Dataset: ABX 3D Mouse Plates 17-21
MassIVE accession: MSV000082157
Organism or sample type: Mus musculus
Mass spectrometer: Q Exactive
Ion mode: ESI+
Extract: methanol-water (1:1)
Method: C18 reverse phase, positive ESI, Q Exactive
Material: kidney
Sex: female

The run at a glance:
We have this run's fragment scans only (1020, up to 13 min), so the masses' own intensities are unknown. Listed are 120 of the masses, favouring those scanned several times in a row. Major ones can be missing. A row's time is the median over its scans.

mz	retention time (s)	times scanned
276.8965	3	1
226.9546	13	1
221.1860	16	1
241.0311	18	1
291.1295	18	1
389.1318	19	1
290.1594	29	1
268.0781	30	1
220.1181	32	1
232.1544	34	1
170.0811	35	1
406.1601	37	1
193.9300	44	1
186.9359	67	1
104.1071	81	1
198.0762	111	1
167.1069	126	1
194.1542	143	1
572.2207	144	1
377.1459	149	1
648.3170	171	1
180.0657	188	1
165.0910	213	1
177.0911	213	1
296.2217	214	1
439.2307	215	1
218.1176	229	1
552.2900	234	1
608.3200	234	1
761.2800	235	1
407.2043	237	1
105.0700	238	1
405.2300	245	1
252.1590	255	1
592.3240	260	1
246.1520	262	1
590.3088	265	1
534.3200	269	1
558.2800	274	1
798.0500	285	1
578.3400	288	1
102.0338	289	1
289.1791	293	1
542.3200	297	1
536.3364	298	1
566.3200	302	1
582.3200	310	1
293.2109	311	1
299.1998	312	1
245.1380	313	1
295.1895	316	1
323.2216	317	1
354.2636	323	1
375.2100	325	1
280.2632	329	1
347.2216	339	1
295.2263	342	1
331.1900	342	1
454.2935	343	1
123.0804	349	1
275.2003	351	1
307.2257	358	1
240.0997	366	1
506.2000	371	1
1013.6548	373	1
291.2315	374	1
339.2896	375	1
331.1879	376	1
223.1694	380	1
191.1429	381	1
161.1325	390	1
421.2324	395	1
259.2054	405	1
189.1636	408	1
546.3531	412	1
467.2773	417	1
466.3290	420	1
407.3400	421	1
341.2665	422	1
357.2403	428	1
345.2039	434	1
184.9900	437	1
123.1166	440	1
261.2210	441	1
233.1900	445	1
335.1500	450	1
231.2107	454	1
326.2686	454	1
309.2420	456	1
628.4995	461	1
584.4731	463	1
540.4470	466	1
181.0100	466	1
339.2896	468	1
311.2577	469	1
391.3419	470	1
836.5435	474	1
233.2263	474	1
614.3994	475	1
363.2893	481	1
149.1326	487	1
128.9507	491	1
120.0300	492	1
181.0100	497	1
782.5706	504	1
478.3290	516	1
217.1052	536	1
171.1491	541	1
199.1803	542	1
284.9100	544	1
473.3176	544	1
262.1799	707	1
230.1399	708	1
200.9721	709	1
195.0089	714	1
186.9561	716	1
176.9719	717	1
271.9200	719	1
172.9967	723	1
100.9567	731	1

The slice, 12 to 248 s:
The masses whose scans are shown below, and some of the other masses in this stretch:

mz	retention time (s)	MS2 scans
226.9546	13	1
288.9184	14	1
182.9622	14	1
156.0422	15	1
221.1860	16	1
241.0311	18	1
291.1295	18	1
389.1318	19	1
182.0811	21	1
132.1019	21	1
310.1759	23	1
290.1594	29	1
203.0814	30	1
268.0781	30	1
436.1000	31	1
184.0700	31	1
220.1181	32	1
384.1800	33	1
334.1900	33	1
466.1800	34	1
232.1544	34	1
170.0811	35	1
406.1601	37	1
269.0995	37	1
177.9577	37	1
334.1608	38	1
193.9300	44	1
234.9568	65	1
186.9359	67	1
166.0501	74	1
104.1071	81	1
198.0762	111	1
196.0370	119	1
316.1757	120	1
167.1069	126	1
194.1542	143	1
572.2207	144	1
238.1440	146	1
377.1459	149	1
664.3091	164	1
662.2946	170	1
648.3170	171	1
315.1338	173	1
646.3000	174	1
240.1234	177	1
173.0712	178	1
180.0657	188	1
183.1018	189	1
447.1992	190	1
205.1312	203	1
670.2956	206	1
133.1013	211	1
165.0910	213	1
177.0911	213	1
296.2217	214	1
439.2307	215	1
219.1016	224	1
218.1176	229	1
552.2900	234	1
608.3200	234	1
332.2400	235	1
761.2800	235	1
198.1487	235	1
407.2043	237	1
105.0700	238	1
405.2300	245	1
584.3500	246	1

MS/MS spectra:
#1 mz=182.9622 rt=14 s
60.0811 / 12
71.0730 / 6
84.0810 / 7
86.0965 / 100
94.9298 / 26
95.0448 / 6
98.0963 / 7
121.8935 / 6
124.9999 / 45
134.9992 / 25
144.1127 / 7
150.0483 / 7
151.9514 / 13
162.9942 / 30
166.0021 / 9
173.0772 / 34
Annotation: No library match. Formula: undetermined.

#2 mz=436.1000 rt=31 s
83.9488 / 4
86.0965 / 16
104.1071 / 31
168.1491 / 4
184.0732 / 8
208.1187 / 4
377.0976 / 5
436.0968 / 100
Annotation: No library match. Ranked ion formulas (unconfirmed): C19H22N3O5S2+, score 0.14. Small ions: 168.1491 C9H18N3+, 104.1071 C5H14NO+, 86.0965 C5H12N+. Possible markers: 104.1071 (choline).

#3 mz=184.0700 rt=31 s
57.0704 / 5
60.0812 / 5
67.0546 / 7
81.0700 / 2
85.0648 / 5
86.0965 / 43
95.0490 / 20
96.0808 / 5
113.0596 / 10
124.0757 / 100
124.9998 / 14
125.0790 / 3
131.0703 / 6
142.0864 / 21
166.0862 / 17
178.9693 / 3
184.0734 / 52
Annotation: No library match. Formula: undetermined. Small ions: 131.0703 C6H11O3+, 113.0596 C6H9O2+.

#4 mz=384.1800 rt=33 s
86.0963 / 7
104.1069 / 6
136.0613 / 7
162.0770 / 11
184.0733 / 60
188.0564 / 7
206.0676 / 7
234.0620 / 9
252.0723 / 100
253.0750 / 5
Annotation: Assigned ions: 184.0733 C5H15NO4P+, 162.0770 C6H12NO4+, 136.0613 C4H10NO4+, 86.0963 C5H12N+. Ion formula probably C15H31NO8P+.

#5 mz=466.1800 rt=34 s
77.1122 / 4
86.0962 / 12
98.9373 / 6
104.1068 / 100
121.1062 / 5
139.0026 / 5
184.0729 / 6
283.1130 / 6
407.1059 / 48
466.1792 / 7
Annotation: Peaks explained: 104.1068 C5H14NO+, 86.0962 C5H12N+. Tentatively the lipid LPC 9:1;O3 (C17H34NO10P, [M+Na]+). (p = 0.80)

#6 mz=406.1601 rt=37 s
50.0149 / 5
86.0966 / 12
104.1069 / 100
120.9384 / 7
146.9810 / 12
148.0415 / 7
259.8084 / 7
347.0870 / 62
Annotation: Fragments: 347.0870 C12H21NaO8P+, 146.9810 C2H5NaO4P+, 104.1069 C5H14NO+, 86.0966 C5H12N+. Tentatively the lipid LPC 7:1;O (C15H30NO8P, [M+Na]+). (p = 0.86)

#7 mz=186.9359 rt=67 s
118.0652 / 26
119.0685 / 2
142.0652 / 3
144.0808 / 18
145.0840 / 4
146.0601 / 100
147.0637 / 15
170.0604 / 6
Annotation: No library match. Formula: undetermined.

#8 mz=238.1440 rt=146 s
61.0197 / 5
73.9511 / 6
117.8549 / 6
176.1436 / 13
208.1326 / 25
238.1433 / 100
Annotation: Ion formula probably C13H20NO3+. (p = 0.64)

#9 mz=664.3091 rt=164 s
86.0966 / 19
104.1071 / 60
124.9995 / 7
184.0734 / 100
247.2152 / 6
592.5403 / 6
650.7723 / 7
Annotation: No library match. Ranked ion formulas (unconfirmed): C35H47NNaO10+, score 0.32. Small ions: 104.1071 C5H14NO+, 86.0966 C5H12N+. Possible markers: 104.1071 (choline).

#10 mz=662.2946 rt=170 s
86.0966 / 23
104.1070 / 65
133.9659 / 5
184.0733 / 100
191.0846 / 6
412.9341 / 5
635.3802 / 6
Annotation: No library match. Formula: undetermined. Small ions: 104.1070 C5H14NO+, 86.0966 C5H12N+. Possible markers: 104.1070 (choline).

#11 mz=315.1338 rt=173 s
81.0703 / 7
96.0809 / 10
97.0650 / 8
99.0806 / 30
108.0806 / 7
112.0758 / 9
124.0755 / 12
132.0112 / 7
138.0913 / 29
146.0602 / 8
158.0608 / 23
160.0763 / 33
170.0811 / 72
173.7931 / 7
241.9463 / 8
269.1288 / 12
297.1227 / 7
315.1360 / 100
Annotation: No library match. Formula: undetermined. Losses from the precursor: CH2O2 to 269.1288. Small ions: 170.0811 C8H12NO3+, 138.0913 C8H12NO+, 124.0755 C7H10NO+, 99.0806 C6H11O+, 96.0809 C6H10N+.

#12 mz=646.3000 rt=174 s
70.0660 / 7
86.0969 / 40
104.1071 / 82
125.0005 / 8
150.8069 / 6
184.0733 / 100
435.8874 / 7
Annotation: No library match. Ranked ion formulas (unconfirmed): C37H44NO9+, score 0.21. Small ions: 104.1071 C5H14NO+, 86.0969 C5H12N+. Possible markers: 104.1071 (choline).

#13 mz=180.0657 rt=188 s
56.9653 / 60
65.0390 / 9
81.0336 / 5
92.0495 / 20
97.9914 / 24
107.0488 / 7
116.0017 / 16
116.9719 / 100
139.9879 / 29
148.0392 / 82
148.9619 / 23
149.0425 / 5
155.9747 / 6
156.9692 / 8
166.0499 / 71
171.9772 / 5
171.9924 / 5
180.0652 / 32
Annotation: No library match. Formula: undetermined. Losses from the precursor: CH4O to 148.0392. Small ions: 107.0488 C7H7O+, 92.0495 C6H6N+, 81.0336 C5H5O+, 65.0390 C5H5+.

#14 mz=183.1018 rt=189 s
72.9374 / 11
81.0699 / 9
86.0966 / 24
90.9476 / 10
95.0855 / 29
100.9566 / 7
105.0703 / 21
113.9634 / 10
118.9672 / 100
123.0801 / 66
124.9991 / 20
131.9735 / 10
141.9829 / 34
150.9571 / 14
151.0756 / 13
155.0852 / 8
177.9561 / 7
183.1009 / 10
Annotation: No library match. Formula: undetermined. Losses from the precursor: CH4O to 151.0756, C2H4O2 to 123.0801. Small ions: 151.0756 C9H11O2+, 123.0801 C8H11O+, 105.0703 C8H9+, 95.0855 C7H11+, 81.0699 C6H9+.

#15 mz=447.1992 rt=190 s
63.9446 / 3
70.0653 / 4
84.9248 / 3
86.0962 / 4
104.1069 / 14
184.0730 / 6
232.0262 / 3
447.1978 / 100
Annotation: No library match. Formula: undetermined. Small ions: 104.1069 C5H14NO+, 86.0962 C5H12N+, 70.0653 C4H8N+. Possible markers: 104.1069 (choline), 70.0653 (proline immonium).

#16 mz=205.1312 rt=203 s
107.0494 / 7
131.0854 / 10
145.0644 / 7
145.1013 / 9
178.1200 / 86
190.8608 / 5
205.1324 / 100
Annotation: Ion formula probably C10H18N2NaO+. (p = 0.73)

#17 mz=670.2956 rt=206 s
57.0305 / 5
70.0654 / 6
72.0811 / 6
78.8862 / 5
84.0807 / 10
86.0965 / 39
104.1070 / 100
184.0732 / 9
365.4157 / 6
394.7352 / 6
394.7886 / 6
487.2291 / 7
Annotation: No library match. Ranked ion formulas (unconfirmed): C46H40NO4+, score 0.11. Small ions: 104.1070 C5H14NO+, 86.0965 C5H12N+, 84.0807 C5H10N+, 72.0811 C4H10N+, 70.0654 C4H8N+. Possible markers: 104.1070 (choline).

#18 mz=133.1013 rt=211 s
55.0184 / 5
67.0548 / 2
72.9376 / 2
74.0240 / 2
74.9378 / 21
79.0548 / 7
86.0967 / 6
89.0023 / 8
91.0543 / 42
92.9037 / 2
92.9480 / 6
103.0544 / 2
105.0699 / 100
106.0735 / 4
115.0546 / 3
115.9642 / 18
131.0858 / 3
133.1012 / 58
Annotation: Ion formula probably C10H13+. Possibly formed in the source. (p = 0.90)

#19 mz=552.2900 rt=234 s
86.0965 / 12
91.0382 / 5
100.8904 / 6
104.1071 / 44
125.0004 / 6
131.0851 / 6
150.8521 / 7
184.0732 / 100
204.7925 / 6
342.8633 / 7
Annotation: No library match. Formula: undetermined. Small ions: 131.0851 C10H11+, 104.1071 C5H14NO+, 86.0965 C5H12N+. Possible markers: 104.1071 (choline).

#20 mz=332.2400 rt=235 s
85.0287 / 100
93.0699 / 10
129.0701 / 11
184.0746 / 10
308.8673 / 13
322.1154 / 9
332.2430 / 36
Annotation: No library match. Formula: undetermined. Small ions: 129.0701 C10H9+, 93.0699 C7H9+, 85.0287 C4H5O2+.

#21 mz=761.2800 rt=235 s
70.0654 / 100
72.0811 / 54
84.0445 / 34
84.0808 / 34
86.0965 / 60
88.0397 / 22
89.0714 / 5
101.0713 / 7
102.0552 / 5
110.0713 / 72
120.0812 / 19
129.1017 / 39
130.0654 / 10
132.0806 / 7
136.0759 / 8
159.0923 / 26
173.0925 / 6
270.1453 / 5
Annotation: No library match. Formula: undetermined. Small ions: 110.0713 C5H8N3+, 86.0965 C5H12N+, 84.0808 C5H10N+, 72.0811 C4H10N+, 70.0654 C4H8N+. Possible markers: 110.0713 (histidine immonium), 86.0965 (leucine or isoleucine immonium), 84.0808 (lysine or pipecolate immonium).

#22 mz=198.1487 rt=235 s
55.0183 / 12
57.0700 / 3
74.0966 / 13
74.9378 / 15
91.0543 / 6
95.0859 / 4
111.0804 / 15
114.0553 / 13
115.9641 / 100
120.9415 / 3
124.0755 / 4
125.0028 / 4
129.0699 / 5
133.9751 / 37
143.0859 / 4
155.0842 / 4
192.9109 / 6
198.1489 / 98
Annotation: The ion is C11H20NO2+. A better scan would help confirm this. Some main peaks are unassigned, so the spectrum may be mixed.

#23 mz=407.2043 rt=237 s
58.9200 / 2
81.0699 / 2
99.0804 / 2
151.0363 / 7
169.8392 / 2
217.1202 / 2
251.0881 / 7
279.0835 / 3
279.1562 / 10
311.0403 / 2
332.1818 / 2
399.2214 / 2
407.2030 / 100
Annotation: Fragments: 279.1562 C14H24NaO4+, 279.0835 C12H16NaO6+, 251.0881 C11H16NaO5+, 151.0363 C6H8NaO3+. Ion formula probably C20H32NaO7+. (p = 0.66)

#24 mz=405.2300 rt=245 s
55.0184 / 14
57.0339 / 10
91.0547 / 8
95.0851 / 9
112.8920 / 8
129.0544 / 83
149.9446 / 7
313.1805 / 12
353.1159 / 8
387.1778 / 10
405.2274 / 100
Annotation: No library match. Formula: undetermined. Small ions: 129.0544 C6H9O3+, 95.0851 C7H11+, 91.0547 C7H7+, 57.0339 C3H5O+, 55.0184 C3H3O+.

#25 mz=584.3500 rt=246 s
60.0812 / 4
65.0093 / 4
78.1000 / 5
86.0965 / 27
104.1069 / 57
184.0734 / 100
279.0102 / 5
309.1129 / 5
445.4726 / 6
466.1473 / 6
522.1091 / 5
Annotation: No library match. Formula: undetermined. Small ions: 104.1069 C5H14NO+, 86.0965 C5H12N+. Possible markers: 104.1069 (choline).

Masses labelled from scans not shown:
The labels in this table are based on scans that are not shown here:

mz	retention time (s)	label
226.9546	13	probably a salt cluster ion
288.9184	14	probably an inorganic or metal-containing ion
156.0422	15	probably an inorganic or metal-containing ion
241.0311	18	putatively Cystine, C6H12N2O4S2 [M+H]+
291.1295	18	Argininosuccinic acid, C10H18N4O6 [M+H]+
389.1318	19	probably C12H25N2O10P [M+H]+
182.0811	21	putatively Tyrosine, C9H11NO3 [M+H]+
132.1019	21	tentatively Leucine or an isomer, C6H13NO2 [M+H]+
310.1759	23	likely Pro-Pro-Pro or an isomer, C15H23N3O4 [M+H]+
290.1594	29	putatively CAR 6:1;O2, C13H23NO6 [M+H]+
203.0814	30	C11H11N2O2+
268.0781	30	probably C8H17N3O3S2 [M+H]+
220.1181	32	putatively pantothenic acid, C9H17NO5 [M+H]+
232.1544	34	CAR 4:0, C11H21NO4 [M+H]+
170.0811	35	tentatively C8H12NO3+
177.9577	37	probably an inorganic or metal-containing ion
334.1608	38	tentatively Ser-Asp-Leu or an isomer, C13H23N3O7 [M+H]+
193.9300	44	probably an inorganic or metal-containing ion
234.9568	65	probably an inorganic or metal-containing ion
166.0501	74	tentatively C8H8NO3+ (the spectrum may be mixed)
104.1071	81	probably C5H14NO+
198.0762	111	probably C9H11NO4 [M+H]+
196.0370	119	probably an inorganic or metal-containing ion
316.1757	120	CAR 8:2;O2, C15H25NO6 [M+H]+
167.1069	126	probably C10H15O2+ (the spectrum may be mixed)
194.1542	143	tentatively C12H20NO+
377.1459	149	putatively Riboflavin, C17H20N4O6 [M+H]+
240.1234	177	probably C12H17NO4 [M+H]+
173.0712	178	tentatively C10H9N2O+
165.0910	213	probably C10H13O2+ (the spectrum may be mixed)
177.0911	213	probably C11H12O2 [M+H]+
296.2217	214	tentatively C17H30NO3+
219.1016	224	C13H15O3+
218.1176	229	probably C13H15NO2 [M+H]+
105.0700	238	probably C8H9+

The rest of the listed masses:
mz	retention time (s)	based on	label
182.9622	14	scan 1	no label
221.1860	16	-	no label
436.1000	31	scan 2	no label
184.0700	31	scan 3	no label
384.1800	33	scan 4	tentatively C15H31NO8P+
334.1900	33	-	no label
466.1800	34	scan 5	tentatively LPC 9:1;O3, C17H34NO10P [M+Na]+
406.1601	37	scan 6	tentatively LPC 7:1;O, C15H30NO8P [M+Na]+
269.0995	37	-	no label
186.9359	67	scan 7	no label
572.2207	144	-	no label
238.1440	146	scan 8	tentatively C13H20NO3+
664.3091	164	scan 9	no label
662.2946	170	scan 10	no label
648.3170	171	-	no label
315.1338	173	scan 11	no label
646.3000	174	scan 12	no label
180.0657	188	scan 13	no label
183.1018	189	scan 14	no label
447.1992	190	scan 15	no label
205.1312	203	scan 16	tentatively C10H18N2NaO+
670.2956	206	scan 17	no label
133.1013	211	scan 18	tentatively C10H13+
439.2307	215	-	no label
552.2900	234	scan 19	no label
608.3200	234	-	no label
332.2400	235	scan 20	no label
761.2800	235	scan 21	no label
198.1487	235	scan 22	probably C11H20NO2+ (the spectrum may be mixed)
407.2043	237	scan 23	tentatively C20H32NaO7+
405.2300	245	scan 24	no label
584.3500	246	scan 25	no label